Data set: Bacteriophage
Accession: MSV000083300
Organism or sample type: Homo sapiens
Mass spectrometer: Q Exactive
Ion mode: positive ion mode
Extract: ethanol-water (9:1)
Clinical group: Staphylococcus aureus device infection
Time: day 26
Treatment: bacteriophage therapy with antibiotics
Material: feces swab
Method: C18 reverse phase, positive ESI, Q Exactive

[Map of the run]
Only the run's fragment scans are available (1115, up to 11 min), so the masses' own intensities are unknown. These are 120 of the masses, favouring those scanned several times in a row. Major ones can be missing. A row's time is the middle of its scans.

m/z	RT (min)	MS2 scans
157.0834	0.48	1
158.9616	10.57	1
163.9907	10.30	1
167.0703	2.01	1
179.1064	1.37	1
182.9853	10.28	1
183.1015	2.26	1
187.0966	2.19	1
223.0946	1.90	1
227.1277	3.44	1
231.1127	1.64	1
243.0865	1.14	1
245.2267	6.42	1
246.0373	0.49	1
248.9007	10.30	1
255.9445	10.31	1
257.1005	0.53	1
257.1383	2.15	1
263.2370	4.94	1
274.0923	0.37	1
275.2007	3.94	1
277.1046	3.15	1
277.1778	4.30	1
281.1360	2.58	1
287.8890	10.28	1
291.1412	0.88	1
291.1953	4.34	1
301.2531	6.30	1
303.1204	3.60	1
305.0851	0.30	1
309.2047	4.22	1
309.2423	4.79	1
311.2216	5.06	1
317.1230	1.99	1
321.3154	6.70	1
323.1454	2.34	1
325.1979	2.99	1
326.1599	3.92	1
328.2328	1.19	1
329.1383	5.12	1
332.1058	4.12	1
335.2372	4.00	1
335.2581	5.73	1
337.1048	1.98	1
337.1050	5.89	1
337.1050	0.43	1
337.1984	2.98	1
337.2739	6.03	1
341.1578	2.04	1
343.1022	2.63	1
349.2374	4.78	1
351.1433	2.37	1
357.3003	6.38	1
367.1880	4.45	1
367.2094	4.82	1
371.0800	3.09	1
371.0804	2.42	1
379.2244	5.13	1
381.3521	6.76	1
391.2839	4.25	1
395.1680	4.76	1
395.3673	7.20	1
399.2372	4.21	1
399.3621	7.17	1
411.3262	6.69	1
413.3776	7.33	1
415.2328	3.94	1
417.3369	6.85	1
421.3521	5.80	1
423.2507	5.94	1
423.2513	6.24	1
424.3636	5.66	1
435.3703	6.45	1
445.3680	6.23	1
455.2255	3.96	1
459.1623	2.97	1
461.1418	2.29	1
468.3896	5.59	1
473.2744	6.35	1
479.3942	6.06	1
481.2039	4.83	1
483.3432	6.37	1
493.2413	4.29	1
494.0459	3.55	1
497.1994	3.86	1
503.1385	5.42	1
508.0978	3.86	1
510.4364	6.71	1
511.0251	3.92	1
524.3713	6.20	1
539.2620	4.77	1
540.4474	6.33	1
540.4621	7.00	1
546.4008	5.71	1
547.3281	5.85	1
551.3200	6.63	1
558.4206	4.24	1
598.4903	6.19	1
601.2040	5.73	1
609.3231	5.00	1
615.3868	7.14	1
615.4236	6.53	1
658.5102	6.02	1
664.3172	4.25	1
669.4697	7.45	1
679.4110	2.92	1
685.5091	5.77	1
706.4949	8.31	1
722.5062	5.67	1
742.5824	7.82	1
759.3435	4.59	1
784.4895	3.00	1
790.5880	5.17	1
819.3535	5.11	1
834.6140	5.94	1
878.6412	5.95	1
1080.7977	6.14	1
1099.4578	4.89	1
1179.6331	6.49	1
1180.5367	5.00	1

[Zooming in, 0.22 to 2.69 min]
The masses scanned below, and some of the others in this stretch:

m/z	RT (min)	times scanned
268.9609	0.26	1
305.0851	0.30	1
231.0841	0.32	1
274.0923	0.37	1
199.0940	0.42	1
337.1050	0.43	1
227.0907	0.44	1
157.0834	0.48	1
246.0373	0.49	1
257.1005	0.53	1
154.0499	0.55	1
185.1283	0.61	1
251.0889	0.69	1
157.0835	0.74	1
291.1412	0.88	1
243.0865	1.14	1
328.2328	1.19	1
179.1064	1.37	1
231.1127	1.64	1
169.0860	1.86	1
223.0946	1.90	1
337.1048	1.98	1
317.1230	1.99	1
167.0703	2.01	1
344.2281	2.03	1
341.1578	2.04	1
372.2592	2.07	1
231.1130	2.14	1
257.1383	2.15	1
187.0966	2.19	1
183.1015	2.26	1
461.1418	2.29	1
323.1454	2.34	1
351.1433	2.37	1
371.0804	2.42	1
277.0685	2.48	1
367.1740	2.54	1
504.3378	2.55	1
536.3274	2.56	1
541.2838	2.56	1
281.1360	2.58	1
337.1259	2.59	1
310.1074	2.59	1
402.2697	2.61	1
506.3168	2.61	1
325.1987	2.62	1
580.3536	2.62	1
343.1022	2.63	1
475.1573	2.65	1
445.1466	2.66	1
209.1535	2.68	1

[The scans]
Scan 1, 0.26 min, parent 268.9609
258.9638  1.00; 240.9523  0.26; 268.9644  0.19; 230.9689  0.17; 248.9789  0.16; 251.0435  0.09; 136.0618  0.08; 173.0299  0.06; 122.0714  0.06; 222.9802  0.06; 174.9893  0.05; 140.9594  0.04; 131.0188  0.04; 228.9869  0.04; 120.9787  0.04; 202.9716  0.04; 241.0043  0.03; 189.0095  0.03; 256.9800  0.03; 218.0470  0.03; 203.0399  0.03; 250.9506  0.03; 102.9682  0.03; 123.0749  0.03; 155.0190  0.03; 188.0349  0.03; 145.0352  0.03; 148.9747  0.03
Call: Reads as inorganic or metal-containing ion. (p = 0.80)

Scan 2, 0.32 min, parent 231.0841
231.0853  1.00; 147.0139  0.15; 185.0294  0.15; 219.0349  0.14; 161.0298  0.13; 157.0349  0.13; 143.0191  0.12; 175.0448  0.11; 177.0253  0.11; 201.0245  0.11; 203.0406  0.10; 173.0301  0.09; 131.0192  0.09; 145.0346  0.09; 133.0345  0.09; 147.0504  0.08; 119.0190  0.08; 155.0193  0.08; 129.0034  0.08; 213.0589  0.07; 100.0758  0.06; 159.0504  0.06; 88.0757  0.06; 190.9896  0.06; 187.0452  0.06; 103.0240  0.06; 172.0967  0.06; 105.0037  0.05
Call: Small ions: 100.0758 C5H10NO+, 88.0757 C4H10NO+. Formula: undetermined. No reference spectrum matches.

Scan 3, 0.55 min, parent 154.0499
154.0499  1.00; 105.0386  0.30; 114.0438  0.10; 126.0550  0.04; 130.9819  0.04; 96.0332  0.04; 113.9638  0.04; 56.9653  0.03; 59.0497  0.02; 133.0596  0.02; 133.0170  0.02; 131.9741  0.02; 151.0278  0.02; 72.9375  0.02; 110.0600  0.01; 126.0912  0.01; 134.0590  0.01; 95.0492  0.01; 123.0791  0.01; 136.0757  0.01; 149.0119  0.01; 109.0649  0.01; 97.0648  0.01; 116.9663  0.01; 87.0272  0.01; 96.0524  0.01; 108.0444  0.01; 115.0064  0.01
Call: Ion formula probably C7H8NO3+.

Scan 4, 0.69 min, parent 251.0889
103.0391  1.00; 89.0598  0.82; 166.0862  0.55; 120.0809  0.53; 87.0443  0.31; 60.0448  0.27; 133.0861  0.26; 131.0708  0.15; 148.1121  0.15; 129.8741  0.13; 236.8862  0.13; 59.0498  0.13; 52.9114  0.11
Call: Small ions: 133.0861 C6H13O3+, 131.0708 C6H11O3+, 120.0809 C8H10N+, 103.0391 C4H7O3+, 89.0598 C4H9O2+, 87.0443 C4H7O2+, 60.0448 C2H6NO+, 59.0498 C3H7O+. Formula: undetermined. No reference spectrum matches.

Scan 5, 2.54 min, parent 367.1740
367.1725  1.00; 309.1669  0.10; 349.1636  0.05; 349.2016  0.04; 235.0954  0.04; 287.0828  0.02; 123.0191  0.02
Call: C17H28NaO7+; most likely C17H28O7 as [M+Na]+. No structure assigned. (p = 0.78).
Structure candidates for C17H28O7 [M+Na]+, most likely first:
Monic acid A, CC(=CC(=O)O)CC1OCC(CC2OC2C(C)C(C)O)C(O)C1O: 0.06
CC(=CC(=O)O)C(O)C1OCC(CC=CC(C)C(C)O)C(O)C1O: 0.05
other: 0.89
Peak assignments:
m/z 309.1669 C15H26NaO5+
m/z 349.1636 C17H26NaO6+
m/z 367.1725 C17H28NaO7+ precursor

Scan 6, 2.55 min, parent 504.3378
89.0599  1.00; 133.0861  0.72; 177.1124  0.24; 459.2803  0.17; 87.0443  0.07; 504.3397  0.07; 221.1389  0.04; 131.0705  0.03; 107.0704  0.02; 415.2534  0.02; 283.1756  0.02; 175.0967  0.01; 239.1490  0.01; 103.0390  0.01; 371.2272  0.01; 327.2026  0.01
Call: [M+NH4]+ of C22H46O11; best candidate, uncertain: CCOCCOCCOCCOCCOCCOCCOCCOCCOCCOCCO. (p = 0.64).
Structure candidates for C22H46O11 [M+NH4]+, most likely first:
CCOCCOCCOCCOCCOCCOCCOCCOCCOCCOCCO: 0.64
OCCOCCOCCOCCOCCCCOCCOCCOCCOCCOCCO: 0.03
other: 0.33
Peak assignments:
m/z 87.0443 C4H7O2+
m/z 89.0599 C4H9O2+
m/z 133.0861 C6H13O3+
m/z 177.1124 C8H17O4+
m/z 459.2803 C20H43O11+
m/z 504.3397 C22H50NO11+ precursor

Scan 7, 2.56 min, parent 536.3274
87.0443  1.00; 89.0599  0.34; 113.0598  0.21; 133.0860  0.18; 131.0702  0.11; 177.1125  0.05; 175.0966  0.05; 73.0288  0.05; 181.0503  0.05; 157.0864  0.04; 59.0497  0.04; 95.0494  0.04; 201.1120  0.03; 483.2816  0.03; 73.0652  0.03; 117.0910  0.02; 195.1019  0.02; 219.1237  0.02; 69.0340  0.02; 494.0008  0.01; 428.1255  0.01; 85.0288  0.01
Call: C22H50NO13+; most likely C22H46O13 as [M+NH4]+. No structure assigned. (p = 0.84). Likely class: Organooxygen compounds.
Peak assignments:
m/z 73.0288 C3H5O2+
m/z 87.0443 C4H7O2+
m/z 89.0599 C4H9O2+
m/z 113.0598 C6H9O2+
m/z 131.0702 C6H11O3+
m/z 133.0860 C6H13O3+
m/z 157.0864 C8H13O3+
m/z 175.0966 C8H15O4+
m/z 177.1125 C8H17O4+
m/z 181.0503 C9H9O4+

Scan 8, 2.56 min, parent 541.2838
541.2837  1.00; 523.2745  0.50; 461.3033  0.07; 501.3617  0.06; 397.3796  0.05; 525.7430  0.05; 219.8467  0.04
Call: Comes out with scan 7, and together they fit one molecule, C22H46O13, as [M+NH4]+ there and [M+Na]+ here. The ion is then C22H46NaO13+.
Peak assignments:
m/z 523.2745 C22H44NaO12+
m/z 541.2837 C22H46NaO13+ precursor

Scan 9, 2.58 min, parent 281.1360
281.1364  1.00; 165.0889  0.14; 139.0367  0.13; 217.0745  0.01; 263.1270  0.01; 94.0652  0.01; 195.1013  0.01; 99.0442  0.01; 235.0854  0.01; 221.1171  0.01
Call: C13H22NaO5+; most likely C13H22O5 as [M+Na]+. No structure assigned. (p = 0.73).
Peak assignments:
m/z 99.0442 C5H7O2+
m/z 139.0367 C5H8NaO3+
m/z 165.0889 C8H14NaO2+
m/z 195.1013 C11H15O3+
m/z 221.1171 C13H17O3+
m/z 281.1364 C13H22NaO5+ precursor

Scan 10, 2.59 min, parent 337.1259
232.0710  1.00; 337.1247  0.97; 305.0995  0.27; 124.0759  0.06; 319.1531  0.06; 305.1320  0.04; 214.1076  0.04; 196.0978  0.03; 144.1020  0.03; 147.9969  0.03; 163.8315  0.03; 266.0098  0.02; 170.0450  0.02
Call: Neutral losses: CH4O to 305.0995. Small ions: 124.0759 C7H10NO+. Formula: undetermined. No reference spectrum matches.

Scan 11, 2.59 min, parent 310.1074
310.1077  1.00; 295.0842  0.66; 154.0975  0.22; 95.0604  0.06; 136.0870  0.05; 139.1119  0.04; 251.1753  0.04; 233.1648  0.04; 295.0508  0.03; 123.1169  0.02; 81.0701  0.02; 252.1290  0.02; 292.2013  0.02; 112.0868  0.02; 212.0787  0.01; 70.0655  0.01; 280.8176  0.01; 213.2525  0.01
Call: C18H16NO4+; most likely C18H15NO4 as [M+H]+. No structure assigned. (p = 0.74).
Peak assignments:
m/z 295.0842 C17H13NO4+•
m/z 310.1077 C18H16NO4+ precursor

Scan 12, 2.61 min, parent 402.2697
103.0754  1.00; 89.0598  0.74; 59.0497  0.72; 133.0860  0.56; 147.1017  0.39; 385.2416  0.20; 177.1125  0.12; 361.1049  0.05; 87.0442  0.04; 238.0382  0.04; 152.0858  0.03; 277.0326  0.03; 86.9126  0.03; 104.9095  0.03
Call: [M+NH4]+ of C17H36O9; best candidate, uncertain: COCCOCCOCCOCCOCCOCCOCCOCCO. (p = 0.70). Likely class: Organooxygen compounds.
Structure candidates for C17H36O9 [M+NH4]+, most likely first:
COCCOCCOCCOCCOCCOCCOCCOCCO: 0.70
other: 0.30
Peak assignments:
m/z 59.0497 C3H7O+
m/z 87.0442 C4H7O2+
m/z 89.0598 C4H9O2+
m/z 103.0754 C5H11O2+
m/z 133.0860 C6H13O3+
m/z 147.1017 C7H15O3+
m/z 177.1125 C8H17O4+

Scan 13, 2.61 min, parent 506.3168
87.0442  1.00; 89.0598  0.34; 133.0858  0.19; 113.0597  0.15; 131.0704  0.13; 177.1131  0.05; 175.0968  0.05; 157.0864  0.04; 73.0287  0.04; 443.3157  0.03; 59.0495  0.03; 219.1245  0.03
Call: Ion formula probably C21H48NO12+. (p = 0.69). Likely class: Organooxygen compounds.
Structure candidates for C21H44O12 [M+NH4]+, most likely first:
OCCOCCOCC(COCCOCCO)(COCCOCCO)COCCOCCO: 0.10
COC(O)COCCOCCOCCOCCOCCOCCOCCOCCOCCO: 0.05
other: 0.85
Peak assignments:
m/z 73.0287 C3H5O2+
m/z 87.0442 C4H7O2+
m/z 89.0598 C4H9O2+
m/z 113.0597 C6H9O2+
m/z 131.0704 C6H11O3+
m/z 133.0858 C6H13O3+
m/z 157.0864 C8H13O3+
m/z 175.0968 C8H15O4+
m/z 177.1131 C8H17O4+

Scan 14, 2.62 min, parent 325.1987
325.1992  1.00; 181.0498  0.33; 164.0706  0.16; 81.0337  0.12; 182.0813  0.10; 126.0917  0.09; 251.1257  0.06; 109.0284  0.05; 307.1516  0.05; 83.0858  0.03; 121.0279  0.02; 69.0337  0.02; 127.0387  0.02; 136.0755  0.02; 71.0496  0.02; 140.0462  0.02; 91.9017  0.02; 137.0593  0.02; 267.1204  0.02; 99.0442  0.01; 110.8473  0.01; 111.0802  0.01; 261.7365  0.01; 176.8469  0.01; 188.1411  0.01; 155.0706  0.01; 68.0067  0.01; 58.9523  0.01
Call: Ion formula probably C16H30NaO5+. A better scan would help confirm this.

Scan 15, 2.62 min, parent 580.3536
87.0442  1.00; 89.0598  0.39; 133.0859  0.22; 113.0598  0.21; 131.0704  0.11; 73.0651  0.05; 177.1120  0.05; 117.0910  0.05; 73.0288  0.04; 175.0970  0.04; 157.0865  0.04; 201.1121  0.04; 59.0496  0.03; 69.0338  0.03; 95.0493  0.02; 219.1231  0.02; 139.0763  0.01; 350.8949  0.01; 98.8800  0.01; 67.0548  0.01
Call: Ion formula probably C24H54NO14+. (p = 0.66).
Structure candidates for C24H50O14 [M+NH4]+, most likely first:
OCCOCCOCCOCCOCCOCCOCCOCCOCCOCCOCCOCCOO: 0.20
OCCOCCOCCOCCOCCOCCOOCCOCCOCCOCCOCCOCCO: 0.04
other: 0.76
Peak assignments:
m/z 73.0288 C3H5O2+
m/z 73.0651 C4H9O+
m/z 87.0442 C4H7O2+
m/z 89.0598 C4H9O2+
m/z 113.0598 C6H9O2+
m/z 117.0910 C6H13O2+
m/z 131.0704 C6H11O3+
m/z 133.0859 C6H13O3+
m/z 157.0865 C8H13O3+
m/z 175.0970 C8H15O4+
m/z 177.1120 C8H17O4+

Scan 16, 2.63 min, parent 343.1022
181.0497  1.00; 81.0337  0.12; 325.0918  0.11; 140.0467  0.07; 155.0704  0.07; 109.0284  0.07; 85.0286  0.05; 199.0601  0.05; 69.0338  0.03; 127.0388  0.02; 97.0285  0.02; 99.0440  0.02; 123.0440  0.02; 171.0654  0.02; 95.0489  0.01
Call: Tentatively COc1cc(C(=O)OCC2OC(O)C(O)C(O)C2O)cc(OC)c1O or a related isomer (C15H20O10, [M+H-H2O]+). (p = 0.59). Likely class: Tannins.
Peak assignments:
m/z 81.0337 C5H5O+
m/z 85.0286 C4H5O2+
m/z 109.0284 C6H5O2+
m/z 155.0704 C8H11O3+
m/z 181.0497 C9H9O4+
m/z 199.0601 C9H11O5+
m/z 325.0918 C15H17O8+

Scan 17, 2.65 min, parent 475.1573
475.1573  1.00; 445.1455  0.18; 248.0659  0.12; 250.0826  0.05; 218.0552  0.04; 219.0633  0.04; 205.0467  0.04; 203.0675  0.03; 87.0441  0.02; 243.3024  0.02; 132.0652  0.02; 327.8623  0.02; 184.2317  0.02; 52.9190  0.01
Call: C22H28NaO10+; most likely C22H28O10 as [M+Na]+. No structure assigned. (p = 0.96).
Structure candidates for C22H28O10 [M+Na]+, most likely first:
COc1cc(C(O)C(CO)Oc2c(OC)cc(C(=O)CCO)cc2OC)cc(OC)c1O (in silico): 0.11
COc1cc(C(O)C(CO)Oc2c(OC)cc(C3OC3CO)cc2OC)cc(OC)c1O (in silico): 0.03
other: 0.86
Peak assignments:
m/z 87.0441 C4H7O2+
m/z 203.0675 C10H12NaO3+
m/z 205.0467 C9H10NaO4+
m/z 218.0552 C10H11NaO4+•
m/z 219.0633 C10H12NaO4+
m/z 248.0659 C11H13NaO5+•
m/z 475.1573 C22H28NaO10+ precursor

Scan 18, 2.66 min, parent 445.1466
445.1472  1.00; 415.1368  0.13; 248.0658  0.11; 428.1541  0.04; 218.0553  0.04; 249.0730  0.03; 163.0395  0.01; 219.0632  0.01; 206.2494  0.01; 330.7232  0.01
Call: Tentatively COc1cc(C(O)C(CO)Oc2c(OC)cc(C(=O)CCO)cc2OC)ccc1O or a related isomer (C21H26O9, [M+Na]+). (p = 0.52).
Structure candidates for C21H26O9 [M+Na]+, most likely first:
COc1cc(C(O)C(CO)Oc2c(OC)cc(C(=O)CCO)cc2OC)ccc1O: 0.31
other: 0.69
Peak assignments:
m/z 163.0395 C9H7O3+
m/z 218.0553 C10H11NaO4+•
m/z 219.0632 C10H12NaO4+
m/z 248.0658 C11H13NaO5+•
m/z 249.0730 C11H14NaO5+
m/z 415.1368 C20H24NaO8+
m/z 445.1472 C21H26NaO9+ precursor

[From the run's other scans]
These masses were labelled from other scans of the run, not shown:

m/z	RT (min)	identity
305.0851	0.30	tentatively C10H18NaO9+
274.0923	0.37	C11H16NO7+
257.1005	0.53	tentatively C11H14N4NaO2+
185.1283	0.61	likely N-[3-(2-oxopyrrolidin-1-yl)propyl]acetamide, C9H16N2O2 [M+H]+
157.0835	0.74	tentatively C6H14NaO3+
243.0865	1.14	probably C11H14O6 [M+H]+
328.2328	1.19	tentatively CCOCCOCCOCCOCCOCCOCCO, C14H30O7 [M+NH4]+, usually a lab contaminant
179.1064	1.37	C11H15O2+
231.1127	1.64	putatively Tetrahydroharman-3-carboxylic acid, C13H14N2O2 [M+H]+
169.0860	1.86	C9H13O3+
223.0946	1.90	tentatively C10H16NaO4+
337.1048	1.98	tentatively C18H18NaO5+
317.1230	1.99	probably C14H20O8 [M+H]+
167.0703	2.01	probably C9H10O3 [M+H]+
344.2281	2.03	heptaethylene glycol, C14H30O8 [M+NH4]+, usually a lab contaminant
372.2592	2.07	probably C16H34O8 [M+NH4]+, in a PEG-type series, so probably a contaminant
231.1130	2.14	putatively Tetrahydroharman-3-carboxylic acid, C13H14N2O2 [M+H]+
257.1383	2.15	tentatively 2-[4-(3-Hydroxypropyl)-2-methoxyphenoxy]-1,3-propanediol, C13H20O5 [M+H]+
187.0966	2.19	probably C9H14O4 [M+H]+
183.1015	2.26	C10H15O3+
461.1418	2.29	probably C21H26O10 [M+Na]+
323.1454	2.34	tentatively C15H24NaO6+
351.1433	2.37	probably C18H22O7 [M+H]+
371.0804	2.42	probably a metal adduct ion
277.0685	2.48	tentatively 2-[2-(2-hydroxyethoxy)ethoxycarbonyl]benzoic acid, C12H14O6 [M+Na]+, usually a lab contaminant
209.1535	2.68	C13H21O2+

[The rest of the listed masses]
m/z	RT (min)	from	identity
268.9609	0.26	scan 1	probably an inorganic or metal-containing ion
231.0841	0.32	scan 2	unlabelled
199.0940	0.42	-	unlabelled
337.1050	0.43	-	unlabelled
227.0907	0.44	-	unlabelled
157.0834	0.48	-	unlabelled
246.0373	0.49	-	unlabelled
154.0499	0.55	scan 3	tentatively C7H8NO3+
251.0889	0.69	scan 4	unlabelled
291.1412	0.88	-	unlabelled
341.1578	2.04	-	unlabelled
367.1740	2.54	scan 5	probably C17H28O7 [M+Na]+
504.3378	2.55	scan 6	tentatively CCOCCOCCOCCOCCOCCOCCOCCOCCOCCOCCO, C22H46O11 [M+NH4]+, usually a lab contaminant
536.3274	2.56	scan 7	probably C22H46O13 [M+NH4]+, in a PEG-type series, so probably a contaminant
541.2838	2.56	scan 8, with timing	probably [M+Na]+ of the molecule that gives 536.3274 (C22H46O13), in a PEG-type series, so probably a contaminant
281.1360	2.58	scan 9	probably C13H22O5 [M+Na]+
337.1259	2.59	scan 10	unlabelled
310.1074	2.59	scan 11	probably C18H15NO4 [M+H]+
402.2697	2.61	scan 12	tentatively COCCOCCOCCOCCOCCOCCOCCOCCO, C17H36O9 [M+NH4]+, usually a lab contaminant
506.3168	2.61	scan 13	tentatively C21H48NO12+
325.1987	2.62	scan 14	tentatively C16H30NaO5+
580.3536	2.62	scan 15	tentatively C24H54NO14+, in a PEG-type series, so probably a contaminant
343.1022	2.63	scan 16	tentatively COc1cc(C(=O)OCC2OC(O)C(O)C(O)C2O)cc(OC)c1O or an isomer, C15H20O10 [M+H-H2O]+
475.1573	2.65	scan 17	probably C22H28O10 [M+Na]+
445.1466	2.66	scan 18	tentatively COc1cc(C(O)C(CO)Oc2c(OC)cc(C(=O)CCO)cc2OC)ccc1O or an isomer, C21H26O9 [M+Na]+

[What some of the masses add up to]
- At 2.56 min, 2 masses probably come from one molecule, C22H46O13, in a PEG-type series, so probably a contaminant: 536.3274 [M+NH4]+ and 541.2838 [M+Na]+.